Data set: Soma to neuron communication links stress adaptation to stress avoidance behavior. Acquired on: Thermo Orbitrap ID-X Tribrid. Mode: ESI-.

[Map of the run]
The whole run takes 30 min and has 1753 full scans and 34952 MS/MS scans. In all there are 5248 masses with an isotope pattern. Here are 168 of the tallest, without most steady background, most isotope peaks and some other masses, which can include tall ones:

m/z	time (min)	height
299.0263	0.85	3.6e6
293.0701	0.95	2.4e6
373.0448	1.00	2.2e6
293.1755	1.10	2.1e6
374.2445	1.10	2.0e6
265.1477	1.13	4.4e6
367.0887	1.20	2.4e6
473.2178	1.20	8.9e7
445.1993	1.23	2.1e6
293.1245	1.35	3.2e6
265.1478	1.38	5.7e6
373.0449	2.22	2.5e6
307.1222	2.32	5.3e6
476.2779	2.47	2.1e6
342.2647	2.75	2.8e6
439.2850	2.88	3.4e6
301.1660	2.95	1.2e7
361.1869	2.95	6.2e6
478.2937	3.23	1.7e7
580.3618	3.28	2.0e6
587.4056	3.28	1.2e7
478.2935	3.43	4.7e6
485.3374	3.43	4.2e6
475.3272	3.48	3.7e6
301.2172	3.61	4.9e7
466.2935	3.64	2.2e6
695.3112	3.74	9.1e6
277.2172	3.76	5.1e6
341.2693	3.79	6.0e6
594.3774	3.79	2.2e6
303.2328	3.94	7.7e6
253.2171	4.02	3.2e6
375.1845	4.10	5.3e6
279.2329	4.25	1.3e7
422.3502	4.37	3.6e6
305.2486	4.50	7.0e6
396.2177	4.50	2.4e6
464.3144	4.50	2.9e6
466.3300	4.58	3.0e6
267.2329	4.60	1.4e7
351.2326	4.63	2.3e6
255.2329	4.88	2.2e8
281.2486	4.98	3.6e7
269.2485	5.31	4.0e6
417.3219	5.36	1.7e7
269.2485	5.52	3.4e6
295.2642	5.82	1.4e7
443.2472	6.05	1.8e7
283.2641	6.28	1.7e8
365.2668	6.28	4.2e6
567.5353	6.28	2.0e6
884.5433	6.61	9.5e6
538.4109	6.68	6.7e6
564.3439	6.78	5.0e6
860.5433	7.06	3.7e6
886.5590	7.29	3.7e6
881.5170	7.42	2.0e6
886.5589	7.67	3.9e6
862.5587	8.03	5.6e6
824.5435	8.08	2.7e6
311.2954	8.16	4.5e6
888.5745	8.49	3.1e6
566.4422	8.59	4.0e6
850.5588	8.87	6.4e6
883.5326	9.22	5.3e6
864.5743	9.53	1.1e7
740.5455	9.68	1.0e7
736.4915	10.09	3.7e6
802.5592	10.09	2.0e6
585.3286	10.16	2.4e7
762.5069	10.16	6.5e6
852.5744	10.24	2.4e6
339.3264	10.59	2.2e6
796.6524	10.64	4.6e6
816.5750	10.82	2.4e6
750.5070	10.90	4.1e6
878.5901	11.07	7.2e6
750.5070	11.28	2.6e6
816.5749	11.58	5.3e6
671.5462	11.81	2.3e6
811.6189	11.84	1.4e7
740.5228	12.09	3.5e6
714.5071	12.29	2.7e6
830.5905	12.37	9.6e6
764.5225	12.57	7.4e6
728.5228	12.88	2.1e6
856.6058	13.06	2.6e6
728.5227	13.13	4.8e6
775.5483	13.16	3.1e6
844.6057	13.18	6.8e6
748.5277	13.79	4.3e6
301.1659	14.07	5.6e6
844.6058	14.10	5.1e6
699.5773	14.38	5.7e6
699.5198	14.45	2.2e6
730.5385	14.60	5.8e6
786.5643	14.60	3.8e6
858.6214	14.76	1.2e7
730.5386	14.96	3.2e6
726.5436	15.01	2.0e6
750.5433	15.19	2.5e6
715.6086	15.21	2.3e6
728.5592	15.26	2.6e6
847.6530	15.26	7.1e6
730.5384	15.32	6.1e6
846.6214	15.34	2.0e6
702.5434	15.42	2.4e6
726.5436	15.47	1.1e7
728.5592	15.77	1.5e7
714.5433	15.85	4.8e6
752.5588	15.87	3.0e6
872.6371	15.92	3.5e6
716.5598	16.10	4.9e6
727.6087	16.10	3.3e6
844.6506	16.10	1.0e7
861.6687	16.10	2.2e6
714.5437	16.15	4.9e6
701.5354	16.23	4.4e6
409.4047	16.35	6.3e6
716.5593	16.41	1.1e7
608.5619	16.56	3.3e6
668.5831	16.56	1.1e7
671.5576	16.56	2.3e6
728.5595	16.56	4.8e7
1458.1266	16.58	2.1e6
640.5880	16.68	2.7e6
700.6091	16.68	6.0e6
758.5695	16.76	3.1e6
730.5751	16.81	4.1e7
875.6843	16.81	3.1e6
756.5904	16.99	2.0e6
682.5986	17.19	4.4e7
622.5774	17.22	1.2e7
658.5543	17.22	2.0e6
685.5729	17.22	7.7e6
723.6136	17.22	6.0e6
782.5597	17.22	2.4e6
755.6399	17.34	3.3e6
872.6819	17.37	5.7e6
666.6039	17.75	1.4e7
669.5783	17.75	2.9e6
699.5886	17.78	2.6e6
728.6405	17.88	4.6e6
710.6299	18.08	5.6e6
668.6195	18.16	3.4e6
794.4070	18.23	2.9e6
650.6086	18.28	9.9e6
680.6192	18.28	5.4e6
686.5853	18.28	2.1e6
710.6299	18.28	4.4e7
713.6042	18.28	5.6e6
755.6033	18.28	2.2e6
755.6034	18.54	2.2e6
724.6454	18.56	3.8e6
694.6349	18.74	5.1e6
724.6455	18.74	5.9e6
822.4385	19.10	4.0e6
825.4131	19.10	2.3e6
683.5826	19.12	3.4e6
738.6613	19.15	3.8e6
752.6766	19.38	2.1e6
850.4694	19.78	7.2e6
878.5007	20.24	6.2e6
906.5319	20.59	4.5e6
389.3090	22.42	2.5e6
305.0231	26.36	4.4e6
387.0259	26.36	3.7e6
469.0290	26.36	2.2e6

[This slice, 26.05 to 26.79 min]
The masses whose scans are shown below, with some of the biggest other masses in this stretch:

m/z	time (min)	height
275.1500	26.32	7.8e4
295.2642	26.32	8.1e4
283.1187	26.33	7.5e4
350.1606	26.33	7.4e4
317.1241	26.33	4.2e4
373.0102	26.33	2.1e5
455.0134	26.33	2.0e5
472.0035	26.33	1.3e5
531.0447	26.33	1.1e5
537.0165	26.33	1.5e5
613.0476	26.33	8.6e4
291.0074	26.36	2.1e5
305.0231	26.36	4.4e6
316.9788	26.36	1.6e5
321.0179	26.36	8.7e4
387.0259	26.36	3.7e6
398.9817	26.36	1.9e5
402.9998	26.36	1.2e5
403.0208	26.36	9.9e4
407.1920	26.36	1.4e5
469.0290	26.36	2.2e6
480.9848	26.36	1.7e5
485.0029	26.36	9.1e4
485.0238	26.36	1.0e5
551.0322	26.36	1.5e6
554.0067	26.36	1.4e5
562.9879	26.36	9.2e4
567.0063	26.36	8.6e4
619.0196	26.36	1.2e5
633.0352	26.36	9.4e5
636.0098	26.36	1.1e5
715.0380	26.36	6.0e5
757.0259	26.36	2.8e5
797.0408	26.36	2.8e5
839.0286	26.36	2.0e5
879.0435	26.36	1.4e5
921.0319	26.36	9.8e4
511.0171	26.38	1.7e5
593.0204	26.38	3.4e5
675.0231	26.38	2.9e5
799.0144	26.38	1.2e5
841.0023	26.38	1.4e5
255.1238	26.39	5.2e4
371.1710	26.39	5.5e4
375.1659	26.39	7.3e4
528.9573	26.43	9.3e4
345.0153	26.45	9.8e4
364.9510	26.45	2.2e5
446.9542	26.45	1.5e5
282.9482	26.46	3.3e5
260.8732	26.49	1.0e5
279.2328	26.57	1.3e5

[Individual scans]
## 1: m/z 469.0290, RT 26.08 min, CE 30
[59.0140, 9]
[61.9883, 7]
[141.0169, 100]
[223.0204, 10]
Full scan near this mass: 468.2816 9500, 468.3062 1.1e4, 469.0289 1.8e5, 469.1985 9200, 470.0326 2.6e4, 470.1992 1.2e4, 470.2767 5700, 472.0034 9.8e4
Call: Likely salt cluster ion: C12H18O12Na5-. (p = 0.92)

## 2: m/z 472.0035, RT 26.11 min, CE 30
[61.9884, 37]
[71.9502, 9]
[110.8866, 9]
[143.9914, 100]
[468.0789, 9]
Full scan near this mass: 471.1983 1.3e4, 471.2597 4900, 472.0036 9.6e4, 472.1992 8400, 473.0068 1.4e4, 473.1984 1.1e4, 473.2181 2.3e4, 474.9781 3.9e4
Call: Tentative formulas, best first: C13H14NO16S-, score 0.32.

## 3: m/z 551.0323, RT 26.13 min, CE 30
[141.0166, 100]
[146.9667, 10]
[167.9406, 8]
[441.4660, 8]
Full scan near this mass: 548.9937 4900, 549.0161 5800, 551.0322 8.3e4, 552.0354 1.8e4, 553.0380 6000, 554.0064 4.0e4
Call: Likely salt cluster ion: C14H21O14Na6-. This scan alone may not settle the call. (p = 0.74)

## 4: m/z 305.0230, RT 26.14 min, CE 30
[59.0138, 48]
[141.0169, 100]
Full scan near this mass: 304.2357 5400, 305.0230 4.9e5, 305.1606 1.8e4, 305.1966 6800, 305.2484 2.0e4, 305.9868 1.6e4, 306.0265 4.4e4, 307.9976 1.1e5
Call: Likely salt cluster ion: C8H12O8Na3-. This scan alone may not settle the call. (p = 0.95)

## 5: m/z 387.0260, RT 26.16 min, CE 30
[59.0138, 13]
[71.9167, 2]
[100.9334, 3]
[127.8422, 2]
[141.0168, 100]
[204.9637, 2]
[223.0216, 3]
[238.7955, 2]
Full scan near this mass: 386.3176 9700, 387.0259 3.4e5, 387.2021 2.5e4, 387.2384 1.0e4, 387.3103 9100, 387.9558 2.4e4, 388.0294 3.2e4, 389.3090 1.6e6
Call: Likely salt cluster ion: C10H15O10Na4-. (p = 0.89)

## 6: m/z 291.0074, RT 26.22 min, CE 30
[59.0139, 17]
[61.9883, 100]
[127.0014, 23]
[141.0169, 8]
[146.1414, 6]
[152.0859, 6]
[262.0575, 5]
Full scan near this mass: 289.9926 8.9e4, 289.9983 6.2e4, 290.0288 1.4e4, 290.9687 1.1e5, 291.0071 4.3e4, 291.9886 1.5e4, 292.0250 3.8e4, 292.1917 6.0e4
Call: No confident match or formula. The spectrum may be mixed.

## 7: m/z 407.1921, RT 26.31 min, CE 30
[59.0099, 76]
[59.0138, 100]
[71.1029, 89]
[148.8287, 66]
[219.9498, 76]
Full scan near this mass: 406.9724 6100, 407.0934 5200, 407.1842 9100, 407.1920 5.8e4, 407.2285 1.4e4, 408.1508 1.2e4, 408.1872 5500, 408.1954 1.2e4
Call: The ion is C18H31O10-. This ion alone may not settle the call.

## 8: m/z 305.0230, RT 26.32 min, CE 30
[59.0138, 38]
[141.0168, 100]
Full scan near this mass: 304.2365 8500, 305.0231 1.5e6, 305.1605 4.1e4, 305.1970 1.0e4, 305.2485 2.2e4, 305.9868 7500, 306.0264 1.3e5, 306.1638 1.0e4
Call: Likely salt cluster ion: C8H12O8Na3-. (p = 0.97)

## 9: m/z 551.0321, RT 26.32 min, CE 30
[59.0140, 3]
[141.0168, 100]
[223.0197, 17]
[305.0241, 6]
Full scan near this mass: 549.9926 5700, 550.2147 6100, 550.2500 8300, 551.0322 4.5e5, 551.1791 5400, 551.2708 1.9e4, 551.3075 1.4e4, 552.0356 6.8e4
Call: Likely salt cluster ion: C14H21O14Na6-. (p = 0.94)

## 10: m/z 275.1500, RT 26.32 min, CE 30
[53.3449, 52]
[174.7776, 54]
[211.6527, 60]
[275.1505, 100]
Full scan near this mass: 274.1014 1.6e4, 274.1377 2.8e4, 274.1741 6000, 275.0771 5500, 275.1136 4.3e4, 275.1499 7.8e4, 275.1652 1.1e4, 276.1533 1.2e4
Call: Tentative composition C13H23O6-. This scan alone may not settle the call. Some main peaks are unassigned, so the spectrum may be mixed.

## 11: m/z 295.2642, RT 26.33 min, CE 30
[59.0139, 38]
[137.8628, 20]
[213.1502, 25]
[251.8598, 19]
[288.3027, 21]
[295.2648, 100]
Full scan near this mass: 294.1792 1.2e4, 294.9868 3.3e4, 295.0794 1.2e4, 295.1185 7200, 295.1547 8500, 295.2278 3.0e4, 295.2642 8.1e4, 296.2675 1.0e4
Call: Tentative composition C19H35O2-. This scan alone may not settle the call. The spectrum may be mixed.

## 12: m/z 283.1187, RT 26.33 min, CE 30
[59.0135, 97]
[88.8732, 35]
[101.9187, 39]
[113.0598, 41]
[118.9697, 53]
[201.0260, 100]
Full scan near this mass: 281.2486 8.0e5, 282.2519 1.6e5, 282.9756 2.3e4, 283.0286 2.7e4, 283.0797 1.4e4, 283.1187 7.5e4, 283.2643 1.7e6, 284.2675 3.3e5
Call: Tentative composition C14H19O6-. This ion alone may not settle the call. The spectrum may be mixed.

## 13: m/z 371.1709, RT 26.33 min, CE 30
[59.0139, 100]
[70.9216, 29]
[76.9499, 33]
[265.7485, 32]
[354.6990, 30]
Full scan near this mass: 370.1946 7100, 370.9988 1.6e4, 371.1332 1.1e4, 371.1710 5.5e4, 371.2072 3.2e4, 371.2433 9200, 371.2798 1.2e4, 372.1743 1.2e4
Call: Tentative composition C18H27O8-. This scan alone may not settle the call. The spectrum may be mixed.

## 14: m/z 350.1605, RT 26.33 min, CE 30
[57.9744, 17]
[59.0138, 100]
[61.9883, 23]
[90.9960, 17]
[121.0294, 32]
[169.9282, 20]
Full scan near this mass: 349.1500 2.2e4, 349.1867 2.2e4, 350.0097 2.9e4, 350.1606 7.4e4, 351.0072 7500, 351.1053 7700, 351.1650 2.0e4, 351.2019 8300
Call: Tentative composition C18H24NO6-. (p = 0.89).
Fragment ions:
- 59.0138 C2H3O2-
- 121.0294 C7H5O2-

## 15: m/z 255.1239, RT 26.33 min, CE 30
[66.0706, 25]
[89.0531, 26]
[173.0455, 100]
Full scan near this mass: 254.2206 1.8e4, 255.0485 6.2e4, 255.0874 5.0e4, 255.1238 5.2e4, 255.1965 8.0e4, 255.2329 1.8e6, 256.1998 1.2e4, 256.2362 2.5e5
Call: Tentative composition C13H19O5-. This scan alone may not settle the call. (p = 0.88) The spectrum may be mixed.
Fragment ions:
- 173.0455 C7H9O5- loss of C6H10

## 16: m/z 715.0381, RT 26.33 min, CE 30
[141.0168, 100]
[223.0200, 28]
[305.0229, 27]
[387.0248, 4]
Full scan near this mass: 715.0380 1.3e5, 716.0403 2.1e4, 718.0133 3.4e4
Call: Likely salt cluster ion: C18H27O18Na8-. (p = 0.65)

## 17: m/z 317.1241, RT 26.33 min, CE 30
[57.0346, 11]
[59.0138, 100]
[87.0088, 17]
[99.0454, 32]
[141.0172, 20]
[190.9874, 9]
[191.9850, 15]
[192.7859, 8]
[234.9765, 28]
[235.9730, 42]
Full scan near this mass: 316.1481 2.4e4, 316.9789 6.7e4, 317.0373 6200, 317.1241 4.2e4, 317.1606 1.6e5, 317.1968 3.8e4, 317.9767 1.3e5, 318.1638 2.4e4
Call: The ion is C14H21O8-. This scan alone may not settle the call. (p = 0.95) The spectrum may be mixed.
Fragment ions:
- 57.0346 C3H5O-
- 59.0138 C2H3O2-
- 87.0088 C3H3O3-
- 99.0454 C5H7O2-

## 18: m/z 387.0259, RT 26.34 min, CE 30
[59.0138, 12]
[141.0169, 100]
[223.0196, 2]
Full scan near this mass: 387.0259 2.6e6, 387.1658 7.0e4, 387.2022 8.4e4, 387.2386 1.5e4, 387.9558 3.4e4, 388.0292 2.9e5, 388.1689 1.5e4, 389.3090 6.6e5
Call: Likely salt cluster ion: C10H15O10Na4-. (p = 0.86)

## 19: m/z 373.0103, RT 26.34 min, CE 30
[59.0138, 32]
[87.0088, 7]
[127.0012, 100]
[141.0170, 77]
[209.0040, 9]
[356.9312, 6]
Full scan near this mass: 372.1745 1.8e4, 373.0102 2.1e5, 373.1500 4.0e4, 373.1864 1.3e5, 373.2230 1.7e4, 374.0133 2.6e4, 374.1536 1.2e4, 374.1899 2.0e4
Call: No confident match or formula. The spectrum may be mixed.

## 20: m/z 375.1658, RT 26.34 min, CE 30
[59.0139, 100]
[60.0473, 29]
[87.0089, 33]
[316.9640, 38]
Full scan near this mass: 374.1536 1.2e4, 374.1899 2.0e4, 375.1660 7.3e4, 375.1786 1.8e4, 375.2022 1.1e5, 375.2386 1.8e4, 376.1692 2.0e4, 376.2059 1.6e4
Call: Tentative composition C17H27O9-. (p = 0.66) The spectrum may be mixed.
Fragment ions:
- 59.0139 C2H3O2-
- 87.0089 C3H3O3-

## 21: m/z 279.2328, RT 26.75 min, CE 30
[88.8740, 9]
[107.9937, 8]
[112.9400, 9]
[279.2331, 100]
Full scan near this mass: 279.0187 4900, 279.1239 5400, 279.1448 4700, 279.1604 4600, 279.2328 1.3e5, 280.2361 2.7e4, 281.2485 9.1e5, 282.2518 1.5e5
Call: The ion is C18H31O2-. This scan alone may not settle the call.

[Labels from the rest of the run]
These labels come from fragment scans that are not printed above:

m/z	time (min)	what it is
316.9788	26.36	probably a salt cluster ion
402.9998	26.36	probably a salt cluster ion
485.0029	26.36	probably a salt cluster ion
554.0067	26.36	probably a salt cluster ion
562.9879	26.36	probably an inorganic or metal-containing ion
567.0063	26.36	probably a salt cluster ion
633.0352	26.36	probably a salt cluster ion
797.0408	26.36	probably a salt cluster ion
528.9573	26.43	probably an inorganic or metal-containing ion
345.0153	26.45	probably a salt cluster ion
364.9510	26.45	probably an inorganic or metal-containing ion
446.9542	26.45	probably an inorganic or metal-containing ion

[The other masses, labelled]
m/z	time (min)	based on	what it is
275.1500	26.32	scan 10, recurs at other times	tentatively C13H23O6- (the spectrum may be mixed) (perhaps background, or a peak's tail)
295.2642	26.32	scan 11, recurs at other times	tentatively C19H35O2- (the spectrum may be mixed) (perhaps background, or a peak's tail)
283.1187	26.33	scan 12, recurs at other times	tentatively C14H19O6- (the spectrum may be mixed) (perhaps background, or a peak's tail)
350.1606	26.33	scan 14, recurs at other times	tentatively C18H24NO6- (perhaps background, or a peak's tail)
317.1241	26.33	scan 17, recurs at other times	probably C14H21O8- (the spectrum may be mixed) (perhaps background, or a peak's tail)
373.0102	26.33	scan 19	unknown
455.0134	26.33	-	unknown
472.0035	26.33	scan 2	unknown
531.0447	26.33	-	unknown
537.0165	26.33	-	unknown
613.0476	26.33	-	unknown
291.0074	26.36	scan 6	unknown
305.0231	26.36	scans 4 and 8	probably a salt cluster ion
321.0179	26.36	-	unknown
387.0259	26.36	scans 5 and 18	probably a salt cluster ion
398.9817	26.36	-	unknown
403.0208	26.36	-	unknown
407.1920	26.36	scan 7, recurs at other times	probably C18H31O10- (perhaps background, or a peak's tail)
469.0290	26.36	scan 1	probably a salt cluster ion
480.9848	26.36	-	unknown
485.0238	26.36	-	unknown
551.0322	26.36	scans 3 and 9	probably a salt cluster ion
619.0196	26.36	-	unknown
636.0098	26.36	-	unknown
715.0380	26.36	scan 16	probably a salt cluster ion
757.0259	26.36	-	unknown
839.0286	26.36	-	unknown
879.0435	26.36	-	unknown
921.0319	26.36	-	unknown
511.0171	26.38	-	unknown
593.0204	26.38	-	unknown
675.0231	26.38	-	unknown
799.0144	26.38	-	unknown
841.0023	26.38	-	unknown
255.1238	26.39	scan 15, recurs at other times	tentatively C13H19O5- (the spectrum may be mixed) (perhaps background, or a peak's tail)
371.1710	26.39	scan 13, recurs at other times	tentatively C18H27O8- (the spectrum may be mixed) (perhaps background, or a peak's tail)
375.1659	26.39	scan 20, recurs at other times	tentatively C17H27O9- (the spectrum may be mixed) (perhaps background, or a peak's tail)
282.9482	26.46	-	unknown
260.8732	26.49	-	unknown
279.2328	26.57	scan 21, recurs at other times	probably C18H31O2- (perhaps background, or a peak's tail)